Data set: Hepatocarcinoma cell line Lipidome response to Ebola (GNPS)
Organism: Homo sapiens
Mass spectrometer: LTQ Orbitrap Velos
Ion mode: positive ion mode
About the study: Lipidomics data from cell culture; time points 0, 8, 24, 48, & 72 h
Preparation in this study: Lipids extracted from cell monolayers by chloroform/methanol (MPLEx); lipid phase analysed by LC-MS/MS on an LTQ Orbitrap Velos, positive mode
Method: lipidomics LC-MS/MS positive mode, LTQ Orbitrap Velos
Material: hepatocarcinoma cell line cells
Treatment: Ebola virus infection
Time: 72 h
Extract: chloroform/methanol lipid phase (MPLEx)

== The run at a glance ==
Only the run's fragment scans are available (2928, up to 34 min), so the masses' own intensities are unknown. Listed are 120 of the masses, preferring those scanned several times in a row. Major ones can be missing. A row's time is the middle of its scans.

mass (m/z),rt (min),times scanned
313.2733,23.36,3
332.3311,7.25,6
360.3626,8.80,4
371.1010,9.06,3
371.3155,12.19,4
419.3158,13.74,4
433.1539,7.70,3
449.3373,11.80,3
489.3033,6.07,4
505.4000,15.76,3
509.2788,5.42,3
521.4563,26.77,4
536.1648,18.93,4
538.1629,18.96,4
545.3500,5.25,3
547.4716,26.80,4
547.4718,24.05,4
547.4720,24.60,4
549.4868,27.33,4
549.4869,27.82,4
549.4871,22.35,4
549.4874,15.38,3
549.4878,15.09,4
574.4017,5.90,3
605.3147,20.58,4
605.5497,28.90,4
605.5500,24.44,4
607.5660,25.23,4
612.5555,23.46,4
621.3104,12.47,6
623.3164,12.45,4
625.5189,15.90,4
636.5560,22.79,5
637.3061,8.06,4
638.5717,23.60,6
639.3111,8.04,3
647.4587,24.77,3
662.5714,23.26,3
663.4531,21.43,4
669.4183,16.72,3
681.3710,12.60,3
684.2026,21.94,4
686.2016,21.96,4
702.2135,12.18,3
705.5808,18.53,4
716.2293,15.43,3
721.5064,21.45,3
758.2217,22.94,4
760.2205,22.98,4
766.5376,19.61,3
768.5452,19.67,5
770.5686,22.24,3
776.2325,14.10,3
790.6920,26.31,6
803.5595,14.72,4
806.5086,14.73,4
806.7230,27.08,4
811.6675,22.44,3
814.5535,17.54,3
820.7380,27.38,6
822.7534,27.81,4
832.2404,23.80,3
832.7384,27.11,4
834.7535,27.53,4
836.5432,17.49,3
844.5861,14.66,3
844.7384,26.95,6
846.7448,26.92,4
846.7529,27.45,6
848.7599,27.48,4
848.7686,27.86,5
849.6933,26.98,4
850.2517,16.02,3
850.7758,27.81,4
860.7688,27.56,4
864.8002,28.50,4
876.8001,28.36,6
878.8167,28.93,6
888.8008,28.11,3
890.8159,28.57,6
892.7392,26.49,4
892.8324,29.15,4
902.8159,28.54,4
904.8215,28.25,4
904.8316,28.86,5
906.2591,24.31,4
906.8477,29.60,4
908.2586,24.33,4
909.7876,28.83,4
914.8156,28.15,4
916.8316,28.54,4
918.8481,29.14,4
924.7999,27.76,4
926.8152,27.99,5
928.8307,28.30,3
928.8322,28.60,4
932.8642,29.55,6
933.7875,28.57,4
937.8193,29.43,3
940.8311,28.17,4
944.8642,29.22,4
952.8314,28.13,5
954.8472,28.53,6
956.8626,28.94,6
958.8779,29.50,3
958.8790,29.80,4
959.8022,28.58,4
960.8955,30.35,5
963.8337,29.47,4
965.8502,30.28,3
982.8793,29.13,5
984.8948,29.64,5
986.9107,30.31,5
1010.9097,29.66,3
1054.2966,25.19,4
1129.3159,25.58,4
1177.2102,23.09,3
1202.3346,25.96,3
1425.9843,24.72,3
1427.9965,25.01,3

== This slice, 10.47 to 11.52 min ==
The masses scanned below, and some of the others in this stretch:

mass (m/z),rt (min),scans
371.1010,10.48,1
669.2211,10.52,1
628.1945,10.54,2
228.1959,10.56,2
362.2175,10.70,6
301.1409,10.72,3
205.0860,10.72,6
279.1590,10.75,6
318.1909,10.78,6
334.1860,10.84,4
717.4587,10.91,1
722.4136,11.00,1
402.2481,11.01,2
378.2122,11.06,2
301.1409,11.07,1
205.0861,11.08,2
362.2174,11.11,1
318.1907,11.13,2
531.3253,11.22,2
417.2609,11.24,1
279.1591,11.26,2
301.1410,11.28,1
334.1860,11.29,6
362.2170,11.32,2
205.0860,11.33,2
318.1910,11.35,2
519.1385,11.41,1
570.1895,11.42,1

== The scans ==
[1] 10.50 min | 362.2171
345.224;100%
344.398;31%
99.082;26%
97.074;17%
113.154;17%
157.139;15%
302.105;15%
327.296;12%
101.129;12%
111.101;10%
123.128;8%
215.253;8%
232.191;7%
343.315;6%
The ion is C17H32NO7+. This scan alone may not settle the call. Much of the strong signal is not assigned to this ion.

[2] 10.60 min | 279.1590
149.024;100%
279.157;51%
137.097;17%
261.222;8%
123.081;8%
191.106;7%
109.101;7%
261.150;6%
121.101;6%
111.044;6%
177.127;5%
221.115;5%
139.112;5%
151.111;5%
Likely formula C16H22O4 ([M+H]+, ion C16H23O4+). Estimated probability 0.97.
Peaks: 279.157 = C16H23O4+ precursor; 177.127 = C12H17O+; 151.111 = C10H15O+; 149.024 = C8H5O3+; 139.112 = C9H15O+; 137.097 = C9H13O+; 123.081 = C8H11O+; 121.101 = C9H13+; 111.044 = C6H7O2+; 109.101 = C8H13+

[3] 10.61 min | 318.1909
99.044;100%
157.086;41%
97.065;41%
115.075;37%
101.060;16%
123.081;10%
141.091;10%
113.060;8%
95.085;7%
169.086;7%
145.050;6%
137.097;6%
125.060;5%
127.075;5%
The ion is C15H28NO6+. Estimated probability 0.98.
Peaks: 169.086 = C9H13O3+; 157.086 = C8H13O3+; 145.050 = C6H9O4+; 141.091 = C8H13O2+; 137.097 = C9H13O+; 127.075 = C7H11O2+; 125.060 = C7H9O2+; 123.081 = C8H11O+; 115.075 = C6H11O2+; 113.060 = C6H9O2+; 101.060 = C5H9O2+; 99.044 = C5H7O2+; 97.065 = C6H9O+; 95.085 = C7H11+

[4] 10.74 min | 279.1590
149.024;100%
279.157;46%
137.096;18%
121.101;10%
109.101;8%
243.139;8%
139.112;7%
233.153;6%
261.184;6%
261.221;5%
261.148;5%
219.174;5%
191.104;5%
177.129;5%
Likely formula C16H22O4 ([M+H]+, ion C16H23O4+). Estimated probability 1.00.
Ranked candidates for C16H22O4 [M+H]+: Dibutyl phthalate, CCCCOC(=O)c1ccccc1C(=O)OCCCC: 0.20; Octyl hydrogen phthalate, CCCCCCCCOC(=O)c1ccccc1C(=O)O: 0.05; bis(prop-2-ynyl) decanedioate, C#CCOC(=O)CCCCCCCCC(=O)OCC#C: 0.04; none of these: 0.71
Peaks: 279.157 = C16H23O4+ precursor; 261.148 = C16H21O3+ (H2O lost); 243.139 = C16H19O2+ (2 H2O lost); 149.024 = C8H5O3+; 139.112 = C9H15O+; 137.096 = C9H13O+; 121.101 = C9H13+; 109.101 = C8H13+

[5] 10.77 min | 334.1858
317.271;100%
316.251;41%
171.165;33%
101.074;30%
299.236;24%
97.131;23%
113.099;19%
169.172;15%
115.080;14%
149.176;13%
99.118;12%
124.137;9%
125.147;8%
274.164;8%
The ion is C15H28NO7+. This scan alone may not settle the call. Much of the strong signal is not assigned to this ion.

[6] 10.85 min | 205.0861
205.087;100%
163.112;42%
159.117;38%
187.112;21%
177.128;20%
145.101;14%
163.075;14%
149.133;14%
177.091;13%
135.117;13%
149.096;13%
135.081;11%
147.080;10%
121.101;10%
Best ion formula, uncertain: C12H13O3+. This scan alone may not settle the call.

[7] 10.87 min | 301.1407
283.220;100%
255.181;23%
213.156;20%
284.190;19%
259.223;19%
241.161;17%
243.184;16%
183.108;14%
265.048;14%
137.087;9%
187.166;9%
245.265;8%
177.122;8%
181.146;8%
Best ion formula, uncertain: C16H22NaO4+. This scan alone may not settle the call. Much of the strong signal is not assigned to this ion.

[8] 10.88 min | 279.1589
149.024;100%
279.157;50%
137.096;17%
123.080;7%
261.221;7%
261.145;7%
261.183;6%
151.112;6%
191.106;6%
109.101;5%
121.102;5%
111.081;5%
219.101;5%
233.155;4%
Likely formula C16H22O4 ([M+H]+, ion C16H23O4+). Estimated probability 0.97. Likely class: Benzene and substituted derivatives.
Peaks: 279.157 = C16H23O4+ precursor; 191.106 = C12H15O2+ (C4H8O2 lost); 151.112 = C10H15O+; 149.024 = C8H5O3+; 137.096 = C9H13O+; 123.080 = C8H11O+; 121.102 = C9H13+; 111.081 = C7H11O+; 109.101 = C8H13+

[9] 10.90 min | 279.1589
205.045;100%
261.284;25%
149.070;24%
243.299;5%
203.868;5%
The ion is C16H23O4+. This scan alone may not settle the call. Much of the strong signal is not assigned to this ion.

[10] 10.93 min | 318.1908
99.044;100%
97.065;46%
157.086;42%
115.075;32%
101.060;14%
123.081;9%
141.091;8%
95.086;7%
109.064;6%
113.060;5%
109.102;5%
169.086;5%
The ion is C15H28NO6+. Estimated probability 0.98.
Peaks: 169.086 = C9H13O3+; 157.086 = C8H13O3+; 141.091 = C8H13O2+; 123.081 = C8H11O+; 115.075 = C6H11O2+; 113.060 = C6H9O2+; 109.102 = C8H13+; 109.064 = C7H9O+; 101.060 = C5H9O2+; 99.044 = C5H7O2+; 97.065 = C6H9O+; 95.086 = C7H11+

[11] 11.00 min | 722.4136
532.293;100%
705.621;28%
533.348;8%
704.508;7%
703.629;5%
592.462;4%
Tentatively Antioxidant TH-1790, Cc1cc(C(C)(C)C)c(O)c(C)c1Cn1c(=O)n(Cc2c(C)cc(C(C)(C)C)c(O)c2C)c(=O)n(Cc2c(C)cc(C(C)(C)C)c(O)c2C)c1=O (C42H57N3O6, [M+Na]+). This scan alone may not settle the call. Estimated probability 0.53.
Ranked candidates for C42H57N3O6 [M+Na]+: Antioxidant TH-1790, Cc1cc(C(C)(C)C)c(O)c(C)c1Cn1c(=O)n(Cc2c(C)cc(C(C)(C)C)c(O)c2C)c(=O)n(Cc2c(C)cc(C(C)(C)C)c(O)c2C)c1=O: 0.53; CCc1cc(Cn2c(=O)n(Cc3cc(CC)c(O)c(C(C)(C)C)c3)c(=O)n(Cc3cc(CC)c(O)c(C(C)(C)C)c3)c2=O)cc(C(C)(C)C)c1O: 0.03; CC(C)c1cc(Cn2c(=O)n(Cc3cc(C(C)C)c(O)c(C(C)C)c3)c(=O)n(Cc3cc(C(C)C)c(O)c(C(C)C)c3)c2=O)cc(C(C)C)c1O: 0.03; none of these: 0.41
Peaks: 532.293 = C33H39N3NaO2+

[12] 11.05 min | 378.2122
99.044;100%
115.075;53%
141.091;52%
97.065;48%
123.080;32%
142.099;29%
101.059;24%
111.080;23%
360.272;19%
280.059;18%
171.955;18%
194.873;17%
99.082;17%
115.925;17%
Best ion formula, uncertain: C17H32NO8+. The call may need more than this one scan. Estimated probability 0.54.
Peaks: 141.091 = C8H13O2+; 123.080 = C8H11O+; 115.075 = C6H11O2+; 111.080 = C7H11O+; 101.059 = C5H9O2+; 99.082 = C6H11O+; 99.044 = C5H7O2+; 97.065 = C6H9O+

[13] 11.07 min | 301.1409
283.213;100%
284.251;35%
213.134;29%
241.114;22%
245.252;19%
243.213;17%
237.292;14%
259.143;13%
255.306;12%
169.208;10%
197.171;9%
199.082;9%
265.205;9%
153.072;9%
Best ion formula, uncertain: C16H22NaO4+. This scan alone may not settle the call. Much of the strong signal is not assigned to this ion.

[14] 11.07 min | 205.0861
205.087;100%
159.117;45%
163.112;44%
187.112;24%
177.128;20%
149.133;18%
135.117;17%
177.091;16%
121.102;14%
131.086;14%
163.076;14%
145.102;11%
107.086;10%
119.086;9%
Best ion formula, uncertain: C12H13O3+. This scan alone may not settle the call.

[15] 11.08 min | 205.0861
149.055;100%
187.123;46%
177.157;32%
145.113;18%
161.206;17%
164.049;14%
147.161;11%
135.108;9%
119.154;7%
Best ion formula, uncertain: C12H13O3+. This scan alone may not settle the call. Much of the strong signal is not assigned to this ion.

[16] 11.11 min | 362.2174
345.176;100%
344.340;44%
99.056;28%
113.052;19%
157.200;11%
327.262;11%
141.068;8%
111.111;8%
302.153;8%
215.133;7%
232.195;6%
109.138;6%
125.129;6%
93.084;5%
The ion is C17H32NO7+. This scan alone may not settle the call.

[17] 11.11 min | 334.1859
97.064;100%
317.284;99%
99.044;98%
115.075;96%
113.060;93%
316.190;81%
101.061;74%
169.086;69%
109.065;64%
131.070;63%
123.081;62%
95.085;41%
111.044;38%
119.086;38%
Likely formula C15H24O7 ([M+NH4]+, ion C15H28NO7+). This scan alone may not settle the call. Estimated probability 0.73.
Peaks: 169.086 = C9H13O3+; 131.070 = C6H11O3+; 123.081 = C8H11O+; 119.086 = C9H11+; 115.075 = C6H11O2+; 113.060 = C6H9O2+; 111.044 = C6H7O2+; 109.065 = C7H9O+; 101.061 = C5H9O2+; 99.044 = C5H7O2+; 97.064 = C6H9O+; 95.085 = C7H11+

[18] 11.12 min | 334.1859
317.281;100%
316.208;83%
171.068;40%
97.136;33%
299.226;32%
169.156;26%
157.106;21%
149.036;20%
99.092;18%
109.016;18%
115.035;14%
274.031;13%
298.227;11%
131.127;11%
Fragments with one fitting formula: 99.092 C5H11N2+.

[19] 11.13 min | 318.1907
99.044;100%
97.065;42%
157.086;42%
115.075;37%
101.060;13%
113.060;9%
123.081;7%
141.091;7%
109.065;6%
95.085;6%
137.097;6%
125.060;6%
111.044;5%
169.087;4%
Likely formula C15H24O6 ([M+NH4]+, ion C15H28NO6+). Estimated probability 0.88.
Ranked candidates for C15H24O6 [M+NH4]+: CC=COC1C(C2COC(C)(C)O2)OC2OC(C)(C)OC21: 0.11; none of these: 0.89
Peaks: 169.087 = C9H13O3+; 157.086 = C8H13O3+; 141.091 = C8H13O2+; 137.097 = C9H13O+; 125.060 = C7H9O2+; 123.081 = C8H11O+; 115.075 = C6H11O2+; 113.060 = C6H9O2+; 111.044 = C6H7O2+; 109.065 = C7H9O+; 101.060 = C5H9O2+; 99.044 = C5H7O2+; 97.065 = C6H9O+; 95.085 = C7H11+

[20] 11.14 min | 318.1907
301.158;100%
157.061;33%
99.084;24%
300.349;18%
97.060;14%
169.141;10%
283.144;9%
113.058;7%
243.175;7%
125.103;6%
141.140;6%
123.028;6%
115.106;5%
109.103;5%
The ion is C15H28NO6+. This scan alone may not settle the call. Much of the strong signal is not assigned to this ion.

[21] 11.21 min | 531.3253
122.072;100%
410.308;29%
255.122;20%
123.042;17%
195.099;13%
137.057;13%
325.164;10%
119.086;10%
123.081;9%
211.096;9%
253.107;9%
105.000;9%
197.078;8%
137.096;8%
Fragments with one fitting formula: 137.096 C9H13O+, 123.081 C8H11O+, 122.072 C6H8N3+, 119.086 C9H11+.

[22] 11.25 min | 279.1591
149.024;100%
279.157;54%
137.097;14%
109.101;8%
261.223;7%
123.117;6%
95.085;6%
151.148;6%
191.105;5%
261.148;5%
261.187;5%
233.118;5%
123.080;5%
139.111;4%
Likely formula C16H22O4 ([M+H]+, ion C16H23O4+). Estimated probability 0.93.
Peaks: 279.157 = C16H23O4+ precursor; 233.118 = C14H17O3+ (C2H6O lost); 151.148 = C11H19+; 149.024 = C8H5O3+; 139.111 = C9H15O+; 137.097 = C9H13O+; 123.117 = C9H15+; 123.080 = C8H11O+; 109.101 = C8H13+; 95.085 = C7H11+

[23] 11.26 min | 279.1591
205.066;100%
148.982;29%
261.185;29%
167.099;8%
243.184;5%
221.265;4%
The ion is C16H23O4+. This scan alone may not settle the call. Much of the strong signal is not assigned to this ion.

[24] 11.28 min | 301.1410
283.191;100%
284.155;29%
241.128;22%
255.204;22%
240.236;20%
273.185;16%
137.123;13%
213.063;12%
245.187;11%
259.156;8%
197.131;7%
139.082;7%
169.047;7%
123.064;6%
Best ion formula, uncertain: C16H22NaO4+. This scan alone may not settle the call. Much of the strong signal is not assigned to this ion.

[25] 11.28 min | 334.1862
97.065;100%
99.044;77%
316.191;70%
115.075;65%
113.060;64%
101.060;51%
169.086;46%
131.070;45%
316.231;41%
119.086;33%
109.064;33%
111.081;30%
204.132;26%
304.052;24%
Best ion formula, uncertain: C15H28NO7+. This scan alone may not settle the call. Estimated probability 0.74.
Peaks: 169.086 = C9H13O3+; 131.070 = C6H11O3+; 119.086 = C9H11+; 115.075 = C6H11O2+; 113.060 = C6H9O2+; 111.081 = C7H11O+; 109.064 = C7H9O+; 101.060 = C5H9O2+; 99.044 = C5H7O2+; 97.065 = C6H9O+

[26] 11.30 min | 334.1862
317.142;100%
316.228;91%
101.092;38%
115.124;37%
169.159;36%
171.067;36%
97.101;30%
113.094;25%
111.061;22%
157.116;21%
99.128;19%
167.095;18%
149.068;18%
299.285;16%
Best ion formula, uncertain: C15H28NO7+. This scan alone may not settle the call. Much of the strong signal is not assigned to this ion.

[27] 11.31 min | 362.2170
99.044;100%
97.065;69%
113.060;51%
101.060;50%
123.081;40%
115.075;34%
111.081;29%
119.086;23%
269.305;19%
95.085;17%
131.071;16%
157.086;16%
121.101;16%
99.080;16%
Likely formula C17H28O7 ([M+NH4]+, ion C17H32NO7+). Estimated probability 0.77.
Peaks: 157.086 = C8H13O3+; 131.071 = C6H11O3+; 123.081 = C8H11O+; 121.101 = C9H13+; 119.086 = C9H11+; 115.075 = C6H11O2+; 113.060 = C6H9O2+; 111.081 = C7H11O+; 101.060 = C5H9O2+; 99.080 = C6H11O+; 99.044 = C5H7O2+; 97.065 = C6H9O+; 95.085 = C7H11+

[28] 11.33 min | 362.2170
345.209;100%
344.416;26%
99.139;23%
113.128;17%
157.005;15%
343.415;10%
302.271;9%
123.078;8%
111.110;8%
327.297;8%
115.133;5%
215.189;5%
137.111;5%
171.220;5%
The ion is C17H32NO7+. This scan alone may not settle the call. Much of the strong signal is not assigned to this ion.

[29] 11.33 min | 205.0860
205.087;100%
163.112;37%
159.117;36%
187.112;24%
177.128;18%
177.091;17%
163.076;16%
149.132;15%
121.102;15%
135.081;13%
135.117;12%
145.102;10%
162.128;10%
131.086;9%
Best ion formula, uncertain: C12H13O3+. This scan alone may not settle the call.

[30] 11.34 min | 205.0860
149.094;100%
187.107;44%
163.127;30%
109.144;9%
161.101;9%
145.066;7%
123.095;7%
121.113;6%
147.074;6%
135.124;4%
Best ion formula, uncertain: C12H13O3+. This scan alone may not settle the call. Much of the strong signal is not assigned to this ion.

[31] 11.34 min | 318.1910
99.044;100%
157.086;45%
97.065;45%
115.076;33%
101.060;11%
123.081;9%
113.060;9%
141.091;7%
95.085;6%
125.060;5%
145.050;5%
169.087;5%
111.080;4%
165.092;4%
Likely formula C15H24O6 ([M+NH4]+, ion C15H28NO6+). Estimated probability 0.93.
Peaks: 165.092 = C10H13O2+; 157.086 = C8H13O3+; 145.050 = C6H9O4+; 141.091 = C8H13O2+; 125.060 = C7H9O2+; 123.081 = C8H11O+; 115.076 = C6H11O2+; 113.060 = C6H9O2+; 111.080 = C7H11O+; 101.060 = C5H9O2+; 99.044 = C5H7O2+; 97.065 = C6H9O+; 95.085 = C7H11+

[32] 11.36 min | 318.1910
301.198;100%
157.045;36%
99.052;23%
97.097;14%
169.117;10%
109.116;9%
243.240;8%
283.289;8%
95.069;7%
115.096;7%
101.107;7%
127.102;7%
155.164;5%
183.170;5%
The ion is C15H28NO6+. This scan alone may not settle the call. Much of the strong signal is not assigned to this ion.

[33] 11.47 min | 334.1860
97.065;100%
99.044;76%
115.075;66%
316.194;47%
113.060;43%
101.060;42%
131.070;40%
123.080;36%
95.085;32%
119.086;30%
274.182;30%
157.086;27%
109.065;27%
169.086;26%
Formula candidates: C15H28NO7+ 0.61. If C15H28NO7+: fragment formulas: 169.086 C9H13O3+, 157.086 C8H13O3+, 131.070 C6H11O3+, 123.080 C8H11O+, 119.086 C9H11+, 115.075 C6H11O2+, 113.060 C6H9O2+, 109.065 C7H9O+, 101.060 C5H9O2+, 99.044 C5H7O2+, 97.065 C6H9O+, 95.085 C7H11+.

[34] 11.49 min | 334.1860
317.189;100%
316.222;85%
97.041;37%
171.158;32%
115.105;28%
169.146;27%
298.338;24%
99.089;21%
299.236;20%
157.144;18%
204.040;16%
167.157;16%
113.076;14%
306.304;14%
Best ion formula, uncertain: C15H28NO7+. This scan alone may not settle the call. Much of the strong signal is not assigned to this ion.

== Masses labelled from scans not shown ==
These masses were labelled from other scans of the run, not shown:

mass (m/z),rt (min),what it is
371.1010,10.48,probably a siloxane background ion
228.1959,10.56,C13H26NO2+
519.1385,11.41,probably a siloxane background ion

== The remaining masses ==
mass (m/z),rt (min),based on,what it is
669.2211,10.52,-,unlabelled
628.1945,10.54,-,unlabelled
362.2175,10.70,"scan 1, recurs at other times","probably C17H32NO7+ (the spectrum may be mixed) (perhaps background, or a peak's tail)"
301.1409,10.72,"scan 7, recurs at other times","tentatively C16H22NaO4+ (the spectrum may be mixed) (perhaps background, or a peak's tail)"
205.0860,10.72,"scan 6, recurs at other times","tentatively C12H13O3+ (perhaps background, or a peak's tail)"
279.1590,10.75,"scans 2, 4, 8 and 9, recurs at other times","probably C16H22O4 [M+H]+ (perhaps background, or a peak's tail)"
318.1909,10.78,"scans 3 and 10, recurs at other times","C15H28NO6+ (perhaps background, or a peak's tail)"
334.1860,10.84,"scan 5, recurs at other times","probably C15H28NO7+ (the spectrum may be mixed) (perhaps background, or a peak's tail)"
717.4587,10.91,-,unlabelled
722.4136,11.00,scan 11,"tentatively Antioxidant TH-1790, C42H57N3O6 [M+Na]+, usually a lab contaminant"
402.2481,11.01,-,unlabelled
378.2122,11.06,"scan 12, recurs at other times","tentatively C17H32NO8+ (perhaps background, or a peak's tail)"
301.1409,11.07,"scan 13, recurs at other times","tentatively C16H22NaO4+ (the spectrum may be mixed) (perhaps background, or a peak's tail)"
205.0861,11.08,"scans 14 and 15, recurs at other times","tentatively C12H13O3+ (perhaps background, or a peak's tail)"
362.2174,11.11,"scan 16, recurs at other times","probably C17H32NO7+ (perhaps background, or a peak's tail)"
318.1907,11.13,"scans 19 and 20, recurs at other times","probably C15H24O6 [M+NH4]+ (perhaps background, or a peak's tail)"
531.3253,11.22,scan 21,unlabelled
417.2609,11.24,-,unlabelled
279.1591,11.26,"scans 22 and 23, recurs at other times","probably C16H22O4 [M+H]+ (perhaps background, or a peak's tail)"
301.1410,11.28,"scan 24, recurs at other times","tentatively C16H22NaO4+ (the spectrum may be mixed) (perhaps background, or a peak's tail)"
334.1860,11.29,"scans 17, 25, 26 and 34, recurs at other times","probably C15H24O7 [M+NH4]+ (perhaps background, or a peak's tail)"
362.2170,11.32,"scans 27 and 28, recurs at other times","probably C17H28O7 [M+NH4]+ (perhaps background, or a peak's tail)"
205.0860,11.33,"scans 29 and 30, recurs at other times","tentatively C12H13O3+ (perhaps background, or a peak's tail)"
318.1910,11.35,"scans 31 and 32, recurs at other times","probably C15H24O6 [M+NH4]+ (perhaps background, or a peak's tail)"
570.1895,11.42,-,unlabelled